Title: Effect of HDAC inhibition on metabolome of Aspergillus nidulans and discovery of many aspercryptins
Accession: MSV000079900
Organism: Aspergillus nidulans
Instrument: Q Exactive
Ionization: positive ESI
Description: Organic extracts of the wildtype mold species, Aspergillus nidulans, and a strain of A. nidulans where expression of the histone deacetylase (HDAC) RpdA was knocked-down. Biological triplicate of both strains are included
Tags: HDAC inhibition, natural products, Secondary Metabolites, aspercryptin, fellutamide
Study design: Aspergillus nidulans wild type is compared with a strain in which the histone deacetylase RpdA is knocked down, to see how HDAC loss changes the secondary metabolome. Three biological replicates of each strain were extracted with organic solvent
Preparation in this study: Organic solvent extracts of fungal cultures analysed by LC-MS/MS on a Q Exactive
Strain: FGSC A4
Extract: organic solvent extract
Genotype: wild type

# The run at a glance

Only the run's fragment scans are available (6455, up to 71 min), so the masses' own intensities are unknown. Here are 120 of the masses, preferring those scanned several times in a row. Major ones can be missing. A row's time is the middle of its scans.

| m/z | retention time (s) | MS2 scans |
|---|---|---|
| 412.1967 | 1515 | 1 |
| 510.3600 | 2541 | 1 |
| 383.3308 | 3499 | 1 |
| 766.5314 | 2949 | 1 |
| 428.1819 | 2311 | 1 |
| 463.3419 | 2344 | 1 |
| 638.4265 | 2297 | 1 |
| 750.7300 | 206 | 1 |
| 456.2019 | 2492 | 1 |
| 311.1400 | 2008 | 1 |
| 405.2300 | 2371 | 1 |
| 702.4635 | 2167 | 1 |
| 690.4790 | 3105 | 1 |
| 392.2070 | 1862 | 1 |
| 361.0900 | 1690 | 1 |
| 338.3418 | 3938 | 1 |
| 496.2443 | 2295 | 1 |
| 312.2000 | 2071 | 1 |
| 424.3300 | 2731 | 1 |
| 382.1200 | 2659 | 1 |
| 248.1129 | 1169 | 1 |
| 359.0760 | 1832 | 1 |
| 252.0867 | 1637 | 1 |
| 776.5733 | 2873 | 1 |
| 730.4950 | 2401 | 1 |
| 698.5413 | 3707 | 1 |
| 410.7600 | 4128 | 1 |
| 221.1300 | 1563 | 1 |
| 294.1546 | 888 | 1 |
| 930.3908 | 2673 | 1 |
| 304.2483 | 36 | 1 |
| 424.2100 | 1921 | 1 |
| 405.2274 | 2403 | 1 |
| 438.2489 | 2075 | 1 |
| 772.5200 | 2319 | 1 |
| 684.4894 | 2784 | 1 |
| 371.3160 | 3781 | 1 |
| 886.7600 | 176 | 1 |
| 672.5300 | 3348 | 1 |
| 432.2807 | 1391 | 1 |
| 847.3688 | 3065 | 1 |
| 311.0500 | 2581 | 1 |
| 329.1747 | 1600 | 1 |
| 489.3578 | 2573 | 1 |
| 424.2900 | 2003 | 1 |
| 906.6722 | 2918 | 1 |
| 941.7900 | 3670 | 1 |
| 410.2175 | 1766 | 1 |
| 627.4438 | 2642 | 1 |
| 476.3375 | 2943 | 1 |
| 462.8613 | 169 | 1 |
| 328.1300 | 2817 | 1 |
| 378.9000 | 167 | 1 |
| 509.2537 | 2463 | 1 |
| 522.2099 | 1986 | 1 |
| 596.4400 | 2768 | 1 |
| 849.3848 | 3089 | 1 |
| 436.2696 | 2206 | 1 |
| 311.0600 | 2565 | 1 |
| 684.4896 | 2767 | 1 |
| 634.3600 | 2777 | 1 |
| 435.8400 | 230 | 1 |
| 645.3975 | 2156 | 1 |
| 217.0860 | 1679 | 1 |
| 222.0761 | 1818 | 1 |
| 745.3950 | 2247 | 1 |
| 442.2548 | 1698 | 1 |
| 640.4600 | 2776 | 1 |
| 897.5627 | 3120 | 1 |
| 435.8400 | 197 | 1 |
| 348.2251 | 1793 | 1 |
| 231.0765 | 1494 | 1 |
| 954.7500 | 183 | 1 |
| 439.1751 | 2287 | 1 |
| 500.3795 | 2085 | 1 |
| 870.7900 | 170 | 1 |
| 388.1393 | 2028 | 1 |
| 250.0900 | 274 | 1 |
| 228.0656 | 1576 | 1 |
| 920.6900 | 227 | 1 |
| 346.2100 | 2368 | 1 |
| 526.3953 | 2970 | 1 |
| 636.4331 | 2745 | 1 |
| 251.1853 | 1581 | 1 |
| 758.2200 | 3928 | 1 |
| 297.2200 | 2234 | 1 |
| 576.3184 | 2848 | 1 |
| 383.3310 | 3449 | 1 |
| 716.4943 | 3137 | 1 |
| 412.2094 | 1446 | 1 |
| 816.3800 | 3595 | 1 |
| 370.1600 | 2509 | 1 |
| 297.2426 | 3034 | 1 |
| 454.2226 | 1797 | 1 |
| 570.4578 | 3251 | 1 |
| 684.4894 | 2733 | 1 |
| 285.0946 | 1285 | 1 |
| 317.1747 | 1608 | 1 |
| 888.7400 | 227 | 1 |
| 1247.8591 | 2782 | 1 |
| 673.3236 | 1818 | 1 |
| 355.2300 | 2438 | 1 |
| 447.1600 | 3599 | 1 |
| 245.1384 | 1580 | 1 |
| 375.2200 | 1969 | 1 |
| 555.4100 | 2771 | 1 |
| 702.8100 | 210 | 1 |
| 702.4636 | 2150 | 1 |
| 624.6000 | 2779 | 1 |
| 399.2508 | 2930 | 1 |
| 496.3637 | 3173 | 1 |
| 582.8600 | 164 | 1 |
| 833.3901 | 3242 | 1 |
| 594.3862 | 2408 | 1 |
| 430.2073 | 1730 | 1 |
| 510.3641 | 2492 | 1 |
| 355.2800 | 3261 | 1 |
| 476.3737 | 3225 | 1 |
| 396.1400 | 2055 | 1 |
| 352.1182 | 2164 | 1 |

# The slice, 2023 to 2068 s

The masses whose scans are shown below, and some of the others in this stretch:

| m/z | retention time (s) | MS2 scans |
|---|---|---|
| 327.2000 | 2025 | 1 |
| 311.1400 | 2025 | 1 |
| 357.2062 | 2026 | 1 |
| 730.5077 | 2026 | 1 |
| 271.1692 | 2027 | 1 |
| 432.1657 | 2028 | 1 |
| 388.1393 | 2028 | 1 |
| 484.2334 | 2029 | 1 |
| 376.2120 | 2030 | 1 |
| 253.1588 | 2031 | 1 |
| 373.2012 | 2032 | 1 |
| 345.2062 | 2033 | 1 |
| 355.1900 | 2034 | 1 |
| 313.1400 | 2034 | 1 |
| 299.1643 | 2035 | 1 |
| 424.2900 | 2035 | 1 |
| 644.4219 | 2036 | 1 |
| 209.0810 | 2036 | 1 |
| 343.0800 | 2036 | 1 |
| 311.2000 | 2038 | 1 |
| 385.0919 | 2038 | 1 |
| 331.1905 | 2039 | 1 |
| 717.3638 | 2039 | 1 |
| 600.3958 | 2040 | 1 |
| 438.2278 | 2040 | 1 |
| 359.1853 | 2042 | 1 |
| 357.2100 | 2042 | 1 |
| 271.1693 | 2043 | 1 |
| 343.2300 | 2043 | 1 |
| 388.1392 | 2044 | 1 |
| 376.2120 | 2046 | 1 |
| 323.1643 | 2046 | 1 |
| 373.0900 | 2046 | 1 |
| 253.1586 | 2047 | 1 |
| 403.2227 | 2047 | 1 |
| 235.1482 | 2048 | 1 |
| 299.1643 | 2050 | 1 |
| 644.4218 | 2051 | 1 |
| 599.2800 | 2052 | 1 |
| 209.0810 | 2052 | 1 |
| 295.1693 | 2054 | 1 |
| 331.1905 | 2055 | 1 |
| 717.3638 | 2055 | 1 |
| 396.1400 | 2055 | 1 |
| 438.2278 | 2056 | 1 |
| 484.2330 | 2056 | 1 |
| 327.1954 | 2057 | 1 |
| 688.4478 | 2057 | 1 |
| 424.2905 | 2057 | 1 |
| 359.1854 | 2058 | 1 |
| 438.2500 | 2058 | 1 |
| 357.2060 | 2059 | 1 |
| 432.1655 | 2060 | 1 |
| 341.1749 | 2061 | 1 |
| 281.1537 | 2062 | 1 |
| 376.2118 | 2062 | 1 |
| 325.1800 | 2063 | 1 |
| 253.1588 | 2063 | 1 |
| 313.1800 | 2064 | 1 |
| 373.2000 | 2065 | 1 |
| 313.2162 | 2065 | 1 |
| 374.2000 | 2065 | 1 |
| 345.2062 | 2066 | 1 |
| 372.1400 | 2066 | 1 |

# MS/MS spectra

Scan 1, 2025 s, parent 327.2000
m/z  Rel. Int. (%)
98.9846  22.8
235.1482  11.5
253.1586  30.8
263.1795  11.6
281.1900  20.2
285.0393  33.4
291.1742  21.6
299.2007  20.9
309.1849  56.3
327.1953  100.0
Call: No confident formula. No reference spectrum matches.

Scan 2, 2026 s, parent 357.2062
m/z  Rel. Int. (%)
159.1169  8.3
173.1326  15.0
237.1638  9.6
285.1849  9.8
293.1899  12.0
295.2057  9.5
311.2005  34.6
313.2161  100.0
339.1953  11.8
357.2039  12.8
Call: Composition C22H29O4+; not identified further. Estimated probability 1.00.
Peak formulas, by exact mass: 357.2039 C22H29O4+ (precursor); 339.1953 C22H27O3+ (loss of H2O); 313.2161 C21H29O2+ (loss of CO2); 311.2005 C21H27O2+ (loss of CH2O2); 295.2057 C21H27O+ (loss of CH2O3); 293.1899 C21H25O+ (loss of CH2O2 + H2O); 285.1849 C19H25O2+ (loss of C3H4O2); 237.1638 C18H21+; 173.1326 C13H17+; 159.1169 C12H15+

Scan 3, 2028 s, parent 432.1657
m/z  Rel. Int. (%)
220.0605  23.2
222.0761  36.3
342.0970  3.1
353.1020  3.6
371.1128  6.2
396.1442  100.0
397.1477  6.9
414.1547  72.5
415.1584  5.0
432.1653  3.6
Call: Likely formula C22H25NO8 ([M+H]+, ion C22H26NO8+). Estimated probability 0.86.
Peak formulas, by exact mass: 432.1653 C22H26NO8+ (precursor); 414.1547 C22H24NO7+ (loss of H2O); 396.1442 C22H22NO6+ (loss of 2 H2O); 371.1128 C20H19O7+ (loss of C2H7NO); 222.0761 C11H12NO4+; 220.0605 C11H10NO4+

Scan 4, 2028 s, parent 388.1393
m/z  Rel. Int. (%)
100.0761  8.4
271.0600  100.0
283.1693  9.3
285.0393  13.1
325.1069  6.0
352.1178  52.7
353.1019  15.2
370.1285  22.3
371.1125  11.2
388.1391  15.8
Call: Composition C20H22NO7+; not identified further. Estimated probability 0.96.
Peak formulas, by exact mass: 388.1391 C20H22NO7+ (precursor); 371.1125 C20H19O7+ (loss of NH3); 370.1285 C20H20NO6+ (loss of H2O); 353.1019 C20H17O6+ (loss of H2O + NH3); 352.1178 C20H18NO5+ (loss of 2 H2O); 325.1069 C19H17O5+ (loss of CH5NO2); 285.0393 C15H9O6+; 271.0600 C15H11O5+; 100.0761 C5H10NO+

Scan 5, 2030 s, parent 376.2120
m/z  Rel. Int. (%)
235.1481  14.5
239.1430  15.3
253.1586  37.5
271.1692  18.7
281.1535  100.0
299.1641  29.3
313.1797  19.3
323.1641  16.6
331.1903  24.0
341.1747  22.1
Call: Likely formula C21H26O5 ([M+NH4]+, ion C21H30NO5+). Estimated probability 0.87.
Peak formulas, by exact mass: 341.1747 C21H25O4+ (loss of H2O + NH3); 331.1903 C20H27O4+ (loss of CH3NO); 323.1641 C21H23O3+ (loss of 2 H2O + NH3); 313.1797 C20H25O3+ (loss of CH5NO2); 299.1641 C19H23O3+ (loss of C2H7NO2); 281.1535 C19H21O2+; 271.1692 C18H23O2+; 253.1586 C18H21O+; 239.1430 C17H19O+; 235.1481 C18H19+

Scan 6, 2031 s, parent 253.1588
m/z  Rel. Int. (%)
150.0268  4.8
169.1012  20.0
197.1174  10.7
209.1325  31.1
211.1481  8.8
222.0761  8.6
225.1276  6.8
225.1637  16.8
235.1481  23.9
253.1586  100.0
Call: Composition C18H21O+; not identified further. Estimated probability 1.00.
Peak formulas, by exact mass: 253.1586 C18H21O+ (precursor); 235.1481 C18H19+ (loss of H2O); 225.1637 C17H21+ (loss of CO); 225.1276 C16H17O+ (loss of C2H4); 211.1481 C16H19+ (loss of C2H2O); 209.1325 C16H17+ (loss of C2H4O); 169.1012 C13H13+ (loss of C5H8O)

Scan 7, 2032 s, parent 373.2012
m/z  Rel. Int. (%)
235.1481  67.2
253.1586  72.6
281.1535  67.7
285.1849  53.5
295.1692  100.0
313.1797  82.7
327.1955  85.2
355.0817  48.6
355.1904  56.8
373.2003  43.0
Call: Composition C22H29O5+; not identified further. Estimated probability 1.00.
Peak formulas, by exact mass: 373.2003 C22H29O5+ (precursor); 355.1904 C22H27O4+ (loss of H2O); 327.1955 C21H27O3+ (loss of CH2O2); 313.1797 C20H25O3+ (loss of C2H4O2); 295.1692 C20H23O2+ (loss of C2H6O3); 285.1849 C19H25O2+ (loss of C3H4O3); 281.1535 C19H21O2+ (loss of C3H8O3); 253.1586 C18H21O+; 235.1481 C18H19+

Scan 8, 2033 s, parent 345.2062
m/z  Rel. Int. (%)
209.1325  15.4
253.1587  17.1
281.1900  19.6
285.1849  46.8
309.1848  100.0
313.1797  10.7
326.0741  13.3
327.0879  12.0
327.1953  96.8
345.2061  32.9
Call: Likely formula C21H28O4 ([M+H]+, ion C21H29O4+). Estimated probability 0.73.
Peak formulas, by exact mass: 345.2061 C21H29O4+ (precursor); 327.1953 C21H27O3+ (loss of H2O); 313.1797 C20H25O3+ (loss of CH4O); 309.1848 C21H25O2+ (loss of 2 H2O); 285.1849 C19H25O2+ (loss of C2H4O2); 281.1900 C20H25O+ (loss of CH2O2 + H2O); 253.1587 C18H21O+ (loss of C3H8O3); 209.1325 C16H17+

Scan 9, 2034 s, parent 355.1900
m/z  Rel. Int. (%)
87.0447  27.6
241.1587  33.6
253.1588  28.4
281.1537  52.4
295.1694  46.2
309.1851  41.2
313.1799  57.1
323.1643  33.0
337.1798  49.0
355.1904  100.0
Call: Composition C22H27O4+; not identified further. Estimated probability 0.99.
Peak formulas, by exact mass: 355.1904 C22H27O4+ (precursor); 337.1798 C22H25O3+ (loss of H2O); 323.1643 C21H23O3+ (loss of CH4O); 313.1799 C20H25O3+ (loss of C2H2O); 309.1851 C21H25O2+ (loss of CH2O2); 295.1694 C20H23O2+ (loss of C2H4O2); 281.1537 C19H21O2+ (loss of C3H6O2); 253.1588 C18H21O+; 241.1587 C17H21O+; 87.0447 C4H7O2+

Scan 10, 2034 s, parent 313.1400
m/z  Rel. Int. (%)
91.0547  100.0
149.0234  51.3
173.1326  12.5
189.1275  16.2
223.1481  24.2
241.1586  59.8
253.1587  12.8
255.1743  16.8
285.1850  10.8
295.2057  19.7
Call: Fragments with one fitting formula: 173.1326 C13H17+, 91.0547 C7H7+. No confident formula. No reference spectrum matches.

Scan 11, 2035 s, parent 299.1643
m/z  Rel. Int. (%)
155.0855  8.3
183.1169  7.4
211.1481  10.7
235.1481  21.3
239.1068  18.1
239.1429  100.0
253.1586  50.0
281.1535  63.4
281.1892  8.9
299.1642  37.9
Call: Composition C19H23O3+; not identified further. Estimated probability 1.00.
Peak formulas, by exact mass: 299.1642 C19H23O3+ (precursor); 281.1535 C19H21O2+ (loss of H2O); 253.1586 C18H21O+ (loss of CH2O2); 239.1429 C17H19O+ (loss of C2H4O2); 239.1068 C16H15O2+ (loss of C3H8O); 235.1481 C18H19+ (loss of CH2O2 + H2O); 211.1481 C16H19+ (loss of C3H4O3); 183.1169 C14H15+; 155.0855 C12H11+

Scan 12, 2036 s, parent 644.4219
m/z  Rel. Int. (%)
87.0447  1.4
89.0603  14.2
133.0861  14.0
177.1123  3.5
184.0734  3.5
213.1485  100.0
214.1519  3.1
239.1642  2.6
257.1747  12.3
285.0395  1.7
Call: Likely formula C30H58O13 ([M+NH4]+, ion C30H62NO13+). Estimated probability 0.96.
Peak formulas, by exact mass: 257.1747 C14H25O4+; 213.1485 C12H21O3+; 133.0861 C6H13O3+; 89.0603 C4H9O2+

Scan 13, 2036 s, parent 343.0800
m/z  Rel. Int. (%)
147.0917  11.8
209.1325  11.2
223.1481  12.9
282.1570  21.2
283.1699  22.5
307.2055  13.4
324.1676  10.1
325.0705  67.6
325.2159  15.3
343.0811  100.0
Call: Precursor loses H2O to 325.0705. Fragments with one fitting formula: 147.0917 C9H11N2+. No confident formula. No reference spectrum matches.

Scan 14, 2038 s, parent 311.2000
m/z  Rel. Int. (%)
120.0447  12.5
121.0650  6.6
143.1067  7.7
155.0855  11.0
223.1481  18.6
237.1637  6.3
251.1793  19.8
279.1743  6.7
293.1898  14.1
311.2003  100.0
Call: Level 4: C21H27O2+.
Peak formulas, by exact mass: 311.2003 C21H27O2+ (precursor); 293.1898 C21H25O+ (loss of H2O); 279.1743 C20H23O+ (loss of CH4O); 251.1793 C19H23+ (loss of C2H4O2); 237.1637 C18H21+ (loss of C3H6O2); 223.1481 C17H19+ (loss of C4H8O2); 155.0855 C12H11+; 143.1067 C8H15O2+; 121.0650 C8H9O+

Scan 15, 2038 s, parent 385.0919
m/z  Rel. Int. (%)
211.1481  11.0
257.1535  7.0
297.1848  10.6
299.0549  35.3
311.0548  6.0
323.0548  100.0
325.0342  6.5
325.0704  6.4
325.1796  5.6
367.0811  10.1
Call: Likely formula C20H16O8 ([M+H]+, ion C20H17O8+). Estimated probability 0.83.
Peak formulas, by exact mass: 367.0811 C20H15O7+ (loss of H2O); 325.0704 C18H13O6+ (loss of C2H4O2); 325.0342 C17H9O7+ (loss of C3H8O); 323.0548 C18H11O6+ (loss of C2H6O2); 311.0548 C17H11O6+ (loss of C3H6O2); 299.0549 C16H11O6+ (loss of C4H6O2)

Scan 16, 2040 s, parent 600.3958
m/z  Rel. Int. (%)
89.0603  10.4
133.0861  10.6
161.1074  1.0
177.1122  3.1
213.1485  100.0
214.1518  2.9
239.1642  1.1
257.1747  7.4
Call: Likely formula C28H54O12 ([M+NH4]+, ion C28H58NO12+). Estimated probability 0.99.
Peak formulas, by exact mass: 257.1747 C14H25O4+; 213.1485 C12H21O3+; 133.0861 C6H13O3+; 89.0603 C4H9O2+

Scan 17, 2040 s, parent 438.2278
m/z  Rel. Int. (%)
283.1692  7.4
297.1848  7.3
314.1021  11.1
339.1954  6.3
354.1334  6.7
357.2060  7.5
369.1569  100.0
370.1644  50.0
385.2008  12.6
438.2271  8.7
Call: Likely formula C26H31NO5 ([M+H]+, ion C26H32NO5+). Estimated probability 0.73.
Peak formulas, by exact mass: 438.2271 C26H32NO5+ (precursor); 385.2008 C23H29O5+ (loss of C3H3N); 370.1644 C21H24NO5+ (loss of C5H8); 369.1569 C21H23NO5+•; 357.2060 C22H29O4+ (loss of C4H3NO); 354.1334 C20H20NO5+ (loss of C6H12); 339.1954 C22H27O3+ (loss of C4H5NO2); 314.1021 C17H16NO5+; 297.1848 C20H25O2+; 283.1692 C19H23O2+

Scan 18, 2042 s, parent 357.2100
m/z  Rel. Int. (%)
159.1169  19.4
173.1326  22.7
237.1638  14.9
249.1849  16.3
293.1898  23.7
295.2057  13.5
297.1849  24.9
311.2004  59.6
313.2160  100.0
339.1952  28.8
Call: Fragments with one fitting formula: 173.1326 C13H17+, 159.1169 C12H15+. No confident formula. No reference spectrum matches.

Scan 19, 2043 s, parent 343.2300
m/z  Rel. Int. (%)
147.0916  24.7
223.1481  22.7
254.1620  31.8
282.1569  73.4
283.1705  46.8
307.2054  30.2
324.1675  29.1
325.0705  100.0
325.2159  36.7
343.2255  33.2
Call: No confident formula. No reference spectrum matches.

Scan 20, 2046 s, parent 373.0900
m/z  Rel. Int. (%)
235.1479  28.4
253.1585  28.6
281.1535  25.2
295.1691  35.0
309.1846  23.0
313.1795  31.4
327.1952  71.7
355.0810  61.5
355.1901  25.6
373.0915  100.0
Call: Ion formula probably C19H17O8+. Another ion of the same compound would help confirm this. Much of the strong signal is not assigned to this ion.

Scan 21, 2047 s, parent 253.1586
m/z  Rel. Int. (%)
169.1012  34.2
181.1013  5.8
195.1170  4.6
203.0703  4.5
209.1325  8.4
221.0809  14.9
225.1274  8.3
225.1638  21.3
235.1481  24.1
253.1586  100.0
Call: Composition C18H21O+; not identified further. Estimated probability 1.00.
Peak formulas, by exact mass: 253.1586 C18H21O+ (precursor); 235.1481 C18H19+ (loss of H2O); 225.1638 C17H21+ (loss of CO); 225.1274 C16H17O+ (loss of C2H4); 209.1325 C16H17+ (loss of C2H4O); 195.1170 C15H15+ (loss of C3H6O); 181.1013 C14H13+ (loss of C4H8O); 169.1012 C13H13+ (loss of C5H8O)

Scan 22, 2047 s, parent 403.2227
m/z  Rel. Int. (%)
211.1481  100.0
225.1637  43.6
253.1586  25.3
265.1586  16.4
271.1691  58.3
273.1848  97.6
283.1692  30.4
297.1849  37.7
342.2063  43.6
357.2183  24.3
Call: Ion formula probably C22H31N2O5+. Estimated probability 0.65.
Peak formulas, by exact mass: 357.2183 C21H29N2O3+ (loss of CH2O2); 342.2063 C21H28NO3+ (loss of CH3NO2); 297.1849 C20H25O2+; 283.1692 C19H23O2+; 273.1848 C18H25O2+; 271.1691 C18H23O2+; 265.1586 C19H21O+; 253.1586 C18H21O+; 225.1637 C17H21+; 211.1481 C16H19+

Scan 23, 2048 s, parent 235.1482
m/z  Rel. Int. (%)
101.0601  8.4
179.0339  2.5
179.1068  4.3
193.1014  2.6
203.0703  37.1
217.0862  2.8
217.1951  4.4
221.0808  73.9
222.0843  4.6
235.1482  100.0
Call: Composition C18H19+; not identified further. Another ion of the same compound would help confirm this.

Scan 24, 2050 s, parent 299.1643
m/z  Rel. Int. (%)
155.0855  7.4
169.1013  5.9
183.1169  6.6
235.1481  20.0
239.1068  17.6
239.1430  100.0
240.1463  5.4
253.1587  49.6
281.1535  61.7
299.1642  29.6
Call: Composition C19H23O3+; not identified further. Estimated probability 1.00.
Peak formulas, by exact mass: 299.1642 C19H23O3+ (precursor); 281.1535 C19H21O2+ (loss of H2O); 253.1587 C18H21O+ (loss of CH2O2); 239.1430 C17H19O+ (loss of C2H4O2); 239.1068 C16H15O2+ (loss of C3H8O); 235.1481 C18H19+ (loss of CH2O2 + H2O); 183.1169 C14H15+; 169.1013 C13H13+; 155.0855 C12H11+

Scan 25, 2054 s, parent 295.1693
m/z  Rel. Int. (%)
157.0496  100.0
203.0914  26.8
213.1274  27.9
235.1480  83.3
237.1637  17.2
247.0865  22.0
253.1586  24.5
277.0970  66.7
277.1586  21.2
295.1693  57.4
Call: Composition C20H23O2+; not identified further.

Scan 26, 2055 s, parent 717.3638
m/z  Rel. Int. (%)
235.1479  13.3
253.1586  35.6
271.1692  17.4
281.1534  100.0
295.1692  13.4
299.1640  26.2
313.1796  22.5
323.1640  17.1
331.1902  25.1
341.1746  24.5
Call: Ion formula probably C42H53O10+. Estimated probability 0.79.
Peak formulas, by exact mass: 341.1746 C21H25O4+; 331.1902 C20H27O4+; 323.1640 C21H23O3+; 313.1796 C20H25O3+; 299.1640 C19H23O3+; 295.1692 C20H23O2+; 281.1534 C19H21O2+; 271.1692 C18H23O2+; 253.1586 C18H21O+; 235.1479 C18H19+

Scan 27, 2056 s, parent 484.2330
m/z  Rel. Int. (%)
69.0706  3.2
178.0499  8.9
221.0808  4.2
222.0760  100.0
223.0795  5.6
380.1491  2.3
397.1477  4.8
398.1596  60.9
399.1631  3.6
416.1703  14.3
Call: Likely formula C27H33NO7 ([M+H]+, ion C27H34NO7+). Estimated probability 0.86.
Peak formulas, by exact mass: 416.1703 C22H26NO7+ (loss of C5H8); 398.1596 C22H24NO6+ (loss of C5H10O); 222.0760 C11H12NO4+; 221.0808 C12H13O4+; 178.0499 C9H8NO3+

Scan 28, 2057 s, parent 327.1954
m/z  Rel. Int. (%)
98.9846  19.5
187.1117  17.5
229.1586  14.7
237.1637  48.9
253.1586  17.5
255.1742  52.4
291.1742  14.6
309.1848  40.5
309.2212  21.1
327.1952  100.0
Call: Composition C21H27O3+; not identified further. Estimated probability 1.00.
Peak formulas, by exact mass: 327.1952 C21H27O3+ (precursor); 309.1848 C21H25O2+ (loss of H2O); 291.1742 C21H23O+ (loss of 2 H2O); 255.1742 C18H23O+ (loss of C3H4O2); 253.1586 C18H21O+ (loss of C3H6O2); 237.1637 C18H21+ (loss of C3H6O3); 229.1586 C16H21O+ (loss of C5H6O2); 187.1117 C13H15O+

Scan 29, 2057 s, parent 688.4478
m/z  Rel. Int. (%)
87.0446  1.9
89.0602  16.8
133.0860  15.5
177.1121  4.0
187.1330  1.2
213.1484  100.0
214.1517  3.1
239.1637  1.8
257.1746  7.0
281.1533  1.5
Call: Tentative formulas, best first: C32H66NO14+ 0.56. Top candidate: [M+NH4]+ of C32H62O14. Under C32H66NO14+: peaks explained: 257.1746 C14H25O4+, 213.1484 C12H21O3+, 133.0860 C6H13O3+, 89.0602 C4H9O2+. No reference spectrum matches.

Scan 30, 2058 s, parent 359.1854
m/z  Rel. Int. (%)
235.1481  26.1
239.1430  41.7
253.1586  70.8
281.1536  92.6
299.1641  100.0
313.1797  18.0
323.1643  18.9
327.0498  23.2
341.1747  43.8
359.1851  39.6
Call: Composition C21H27O5+; not identified further. Estimated probability 1.00.
Peak formulas, by exact mass: 359.1851 C21H27O5+ (precursor); 341.1747 C21H25O4+ (loss of H2O); 323.1643 C21H23O3+ (loss of 2 H2O); 313.1797 C20H25O3+ (loss of CH2O2); 299.1641 C19H23O3+ (loss of C2H4O2); 281.1536 C19H21O2+ (loss of C2H6O3); 253.1586 C18H21O+; 239.1430 C17H19O+; 235.1481 C18H19+

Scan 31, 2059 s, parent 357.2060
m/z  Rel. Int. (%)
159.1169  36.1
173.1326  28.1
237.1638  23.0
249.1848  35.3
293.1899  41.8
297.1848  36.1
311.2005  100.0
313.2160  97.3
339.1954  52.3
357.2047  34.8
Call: Composition C22H29O4+; not identified further. Estimated probability 1.00.
Peak formulas, by exact mass: 357.2047 C22H29O4+ (precursor); 339.1954 C22H27O3+ (loss of H2O); 313.2160 C21H29O2+ (loss of CO2); 311.2005 C21H27O2+ (loss of CH2O2); 297.1848 C20H25O2+ (loss of C2H4O2); 293.1899 C21H25O+ (loss of CH2O2 + H2O); 249.1848 C16H25O2+; 237.1638 C18H21+; 173.1326 C13H17+; 159.1169 C12H15+

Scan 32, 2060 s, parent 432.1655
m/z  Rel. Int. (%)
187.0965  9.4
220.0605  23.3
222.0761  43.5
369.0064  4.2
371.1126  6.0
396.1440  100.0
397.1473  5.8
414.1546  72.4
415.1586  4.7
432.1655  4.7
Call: Likely formula C22H25NO8 ([M+H]+, ion C22H26NO8+). Estimated probability 0.85.
Peak formulas, by exact mass: 432.1655 C22H26NO8+ (precursor); 414.1546 C22H24NO7+ (loss of H2O); 396.1440 C22H22NO6+ (loss of 2 H2O); 371.1126 C20H19O7+ (loss of C2H7NO); 222.0761 C11H12NO4+; 220.0605 C11H10NO4+; 187.0965 C9H15O4+

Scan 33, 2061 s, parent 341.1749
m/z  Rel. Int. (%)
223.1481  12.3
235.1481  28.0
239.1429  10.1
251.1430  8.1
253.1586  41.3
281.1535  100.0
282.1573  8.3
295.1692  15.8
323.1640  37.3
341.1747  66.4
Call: Composition C21H25O4+; not identified further. Estimated probability 1.00.
Peak formulas, by exact mass: 341.1747 C21H25O4+ (precursor); 323.1640 C21H23O3+ (loss of H2O); 295.1692 C20H23O2+ (loss of CH2O2); 281.1535 C19H21O2+ (loss of C2H4O2); 253.1586 C18H21O+ (loss of C3H4O3); 251.1430 C18H19O+ (loss of C3H6O3); 239.1429 C17H19O+; 235.1481 C18H19+; 223.1481 C17H19+

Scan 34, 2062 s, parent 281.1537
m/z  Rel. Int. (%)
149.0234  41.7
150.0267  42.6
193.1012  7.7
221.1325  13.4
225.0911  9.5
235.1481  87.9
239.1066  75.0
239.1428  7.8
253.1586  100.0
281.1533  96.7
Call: Composition C19H21O2+; not identified further. Estimated probability 1.00.
Peak formulas, by exact mass: 281.1533 C19H21O2+ (precursor); 253.1586 C18H21O+ (loss of CO); 239.1428 C17H19O+ (loss of C2H2O); 239.1066 C16H15O2+ (loss of C3H6); 235.1481 C18H19+ (loss of CH2O2); 225.0911 C15H13O2+ (loss of C4H8); 221.1325 C17H17+ (loss of C2H4O2); 193.1012 C15H13+ (loss of C4H8O2)

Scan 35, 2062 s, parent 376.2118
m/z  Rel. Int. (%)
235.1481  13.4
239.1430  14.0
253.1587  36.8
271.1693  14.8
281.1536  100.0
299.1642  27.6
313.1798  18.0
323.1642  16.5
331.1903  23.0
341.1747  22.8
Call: Composition C21H30NO5+; not identified further. Estimated probability 0.99.
Peak formulas, by exact mass: 341.1747 C21H25O4+ (loss of H2O + NH3); 331.1903 C20H27O4+ (loss of CH3NO); 323.1642 C21H23O3+ (loss of 2 H2O + NH3); 313.1798 C20H25O3+ (loss of CH5NO2); 299.1642 C19H23O3+ (loss of C2H7NO2); 281.1536 C19H21O2+; 271.1693 C18H23O2+; 253.1587 C18H21O+; 239.1430 C17H19O+; 235.1481 C18H19+

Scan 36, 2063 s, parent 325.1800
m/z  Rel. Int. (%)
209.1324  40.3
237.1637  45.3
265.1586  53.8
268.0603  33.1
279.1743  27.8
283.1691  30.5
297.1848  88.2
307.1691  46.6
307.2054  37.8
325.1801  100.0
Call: Composition C21H25O3+; not identified further. Estimated probability 1.00.
Peak formulas, by exact mass: 325.1801 C21H25O3+ (precursor); 307.1691 C21H23O2+ (loss of H2O); 297.1848 C20H25O2+ (loss of CO); 283.1691 C19H23O2+ (loss of C2H2O); 279.1743 C20H23O+ (loss of CH2O2); 265.1586 C19H21O+ (loss of C2H4O2); 237.1637 C18H21+ (loss of C3H4O3); 209.1324 C16H17+

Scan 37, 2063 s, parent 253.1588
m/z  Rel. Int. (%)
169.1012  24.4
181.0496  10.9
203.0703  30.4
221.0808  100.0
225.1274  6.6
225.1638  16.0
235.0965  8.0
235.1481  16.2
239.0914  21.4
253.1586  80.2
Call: Composition C18H21O+; not identified further. Possibly formed in the source. Much of the strong signal is not assigned to this ion.

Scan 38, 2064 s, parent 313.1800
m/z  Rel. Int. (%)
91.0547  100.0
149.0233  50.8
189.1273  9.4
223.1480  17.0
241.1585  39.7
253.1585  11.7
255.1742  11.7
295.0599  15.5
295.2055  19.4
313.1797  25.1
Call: Composition C20H25O3+; not identified further. Estimated probability 1.00.
Peak formulas, by exact mass: 313.1797 C20H25O3+ (precursor); 255.1742 C18H23O+ (loss of C2H2O2); 253.1585 C18H21O+ (loss of C2H4O2); 241.1585 C17H21O+ (loss of C3H4O2); 223.1480 C17H19+ (loss of C3H6O3); 189.1273 C13H17O+; 149.0233 C8H5O3+; 91.0547 C7H7+

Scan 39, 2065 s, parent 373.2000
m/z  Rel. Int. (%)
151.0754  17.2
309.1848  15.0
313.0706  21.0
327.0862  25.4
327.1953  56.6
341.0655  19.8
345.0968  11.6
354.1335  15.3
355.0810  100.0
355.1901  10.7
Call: Ion formula probably C22H29O5+. Another ion of the same compound would help confirm this.

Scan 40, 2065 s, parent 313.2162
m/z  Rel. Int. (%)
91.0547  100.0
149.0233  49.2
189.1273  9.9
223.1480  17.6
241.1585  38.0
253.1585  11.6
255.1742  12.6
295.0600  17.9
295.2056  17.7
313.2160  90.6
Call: Composition C21H29O2+; not identified further. Estimated probability 0.95.
Peak formulas, by exact mass: 313.2160 C21H29O2+ (precursor); 295.2056 C21H27O+ (loss of H2O); 255.1742 C18H23O+ (loss of C3H6O); 253.1585 C18H21O+ (loss of C3H8O); 241.1585 C17H21O+ (loss of C4H8O); 223.1480 C17H19+ (loss of C4H10O2); 189.1273 C13H17O+; 91.0547 C7H7+

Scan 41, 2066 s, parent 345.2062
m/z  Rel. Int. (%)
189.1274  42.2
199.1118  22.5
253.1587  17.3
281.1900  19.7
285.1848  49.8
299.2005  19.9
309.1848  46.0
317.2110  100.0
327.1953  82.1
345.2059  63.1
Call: Likely formula C21H28O4 ([M+H]+, ion C21H29O4+). Estimated probability 0.73.
Peak formulas, by exact mass: 345.2059 C21H29O4+ (precursor); 327.1953 C21H27O3+ (loss of H2O); 317.2110 C20H29O3+ (loss of CO); 309.1848 C21H25O2+ (loss of 2 H2O); 299.2005 C20H27O2+ (loss of CH2O2); 285.1848 C19H25O2+ (loss of C2H4O2); 281.1900 C20H25O+ (loss of CH2O2 + H2O); 253.1587 C18H21O+ (loss of C3H8O3); 199.1118 C14H15O+; 189.1274 C13H17O+

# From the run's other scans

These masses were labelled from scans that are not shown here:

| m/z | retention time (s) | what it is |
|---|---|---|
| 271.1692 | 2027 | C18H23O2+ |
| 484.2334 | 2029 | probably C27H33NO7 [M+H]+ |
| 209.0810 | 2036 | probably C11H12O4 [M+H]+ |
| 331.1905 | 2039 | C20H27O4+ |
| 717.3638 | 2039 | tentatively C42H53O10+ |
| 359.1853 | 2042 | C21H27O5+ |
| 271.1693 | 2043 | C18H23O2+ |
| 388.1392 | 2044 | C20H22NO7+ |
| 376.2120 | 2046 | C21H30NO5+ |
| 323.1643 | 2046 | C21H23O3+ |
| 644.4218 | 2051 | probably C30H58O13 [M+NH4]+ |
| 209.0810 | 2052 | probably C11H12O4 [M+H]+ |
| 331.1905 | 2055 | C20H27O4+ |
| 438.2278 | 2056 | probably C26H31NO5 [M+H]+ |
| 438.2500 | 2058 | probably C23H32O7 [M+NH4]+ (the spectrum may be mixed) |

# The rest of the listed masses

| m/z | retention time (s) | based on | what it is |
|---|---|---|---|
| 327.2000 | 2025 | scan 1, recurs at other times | no label (perhaps background, or a peak's tail) |
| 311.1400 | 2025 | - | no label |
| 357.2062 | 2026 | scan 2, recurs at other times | C22H29O4+ (perhaps background, or a peak's tail) |
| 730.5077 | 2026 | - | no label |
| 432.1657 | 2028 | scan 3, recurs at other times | probably C22H25NO8 [M+H]+ (perhaps background, or a peak's tail) |
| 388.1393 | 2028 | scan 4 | C20H22NO7+ |
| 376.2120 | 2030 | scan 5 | probably C21H26O5 [M+NH4]+ |
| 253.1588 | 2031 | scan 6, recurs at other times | C18H21O+ (perhaps background, or a peak's tail) |
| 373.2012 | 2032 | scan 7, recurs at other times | C22H29O5+ (perhaps background, or a peak's tail) |
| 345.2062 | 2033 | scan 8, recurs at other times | probably C21H28O4 [M+H]+ (perhaps background, or a peak's tail) |
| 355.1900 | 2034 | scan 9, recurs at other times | C22H27O4+ (perhaps background, or a peak's tail) |
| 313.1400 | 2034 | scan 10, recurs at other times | no label (perhaps background, or a peak's tail) |
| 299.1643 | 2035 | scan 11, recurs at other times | C19H23O3+ (perhaps background, or a peak's tail) |
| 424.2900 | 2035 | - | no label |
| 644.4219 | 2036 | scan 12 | probably C30H58O13 [M+NH4]+ |
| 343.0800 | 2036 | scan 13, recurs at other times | no label (perhaps background, or a peak's tail) |
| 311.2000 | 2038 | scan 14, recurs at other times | C21H27O2+ (perhaps background, or a peak's tail) |
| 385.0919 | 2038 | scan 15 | probably C20H16O8 [M+H]+ |
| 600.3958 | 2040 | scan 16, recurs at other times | probably C28H54O12 [M+NH4]+ (perhaps background, or a peak's tail) |
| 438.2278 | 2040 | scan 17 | probably C26H31NO5 [M+H]+ |
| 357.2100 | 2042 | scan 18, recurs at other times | no label (perhaps background, or a peak's tail) |
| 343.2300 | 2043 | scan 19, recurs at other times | no label (perhaps background, or a peak's tail) |
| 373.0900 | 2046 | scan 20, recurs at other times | tentatively C19H17O8+ (the spectrum may be mixed) (perhaps background, or a peak's tail) |
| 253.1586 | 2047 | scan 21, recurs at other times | C18H21O+ (perhaps background, or a peak's tail) |
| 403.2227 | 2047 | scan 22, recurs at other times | tentatively C22H31N2O5+ (perhaps background, or a peak's tail) |
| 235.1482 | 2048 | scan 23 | probably C18H19+ |
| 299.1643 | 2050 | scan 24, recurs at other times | C19H23O3+ (perhaps background, or a peak's tail) |
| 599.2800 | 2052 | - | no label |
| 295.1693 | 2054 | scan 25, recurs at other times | probably C20H23O2+ (perhaps background, or a peak's tail) |
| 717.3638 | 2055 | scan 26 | tentatively C42H53O10+ |
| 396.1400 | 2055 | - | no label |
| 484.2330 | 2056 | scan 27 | probably C27H33NO7 [M+H]+ |
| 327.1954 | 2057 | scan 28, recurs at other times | C21H27O3+ (perhaps background, or a peak's tail) |
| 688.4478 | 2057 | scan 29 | no label |
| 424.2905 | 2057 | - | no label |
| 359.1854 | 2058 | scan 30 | C21H27O5+ |
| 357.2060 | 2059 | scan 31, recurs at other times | C22H29O4+ (perhaps background, or a peak's tail) |
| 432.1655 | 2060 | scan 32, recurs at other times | probably C22H25NO8 [M+H]+ (perhaps background, or a peak's tail) |
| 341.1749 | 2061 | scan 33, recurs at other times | C21H25O4+ (perhaps background, or a peak's tail) |
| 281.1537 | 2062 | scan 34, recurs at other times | C19H21O2+ (perhaps background, or a peak's tail) |
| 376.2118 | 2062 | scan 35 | C21H30NO5+ |
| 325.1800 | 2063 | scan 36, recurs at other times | C21H25O3+ (perhaps background, or a peak's tail) |
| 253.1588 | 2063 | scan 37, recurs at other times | probably C18H21O+ (the spectrum may be mixed) (perhaps background, or a peak's tail) |
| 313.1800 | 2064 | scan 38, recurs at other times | C20H25O3+ (perhaps background, or a peak's tail) |
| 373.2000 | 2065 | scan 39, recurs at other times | tentatively C22H29O5+ (perhaps background, or a peak's tail) |
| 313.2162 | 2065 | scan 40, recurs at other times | C21H29O2+ (perhaps background, or a peak's tail) |
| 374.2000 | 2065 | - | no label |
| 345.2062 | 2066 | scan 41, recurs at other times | probably C21H28O4 [M+H]+ (perhaps background, or a peak's tail) |
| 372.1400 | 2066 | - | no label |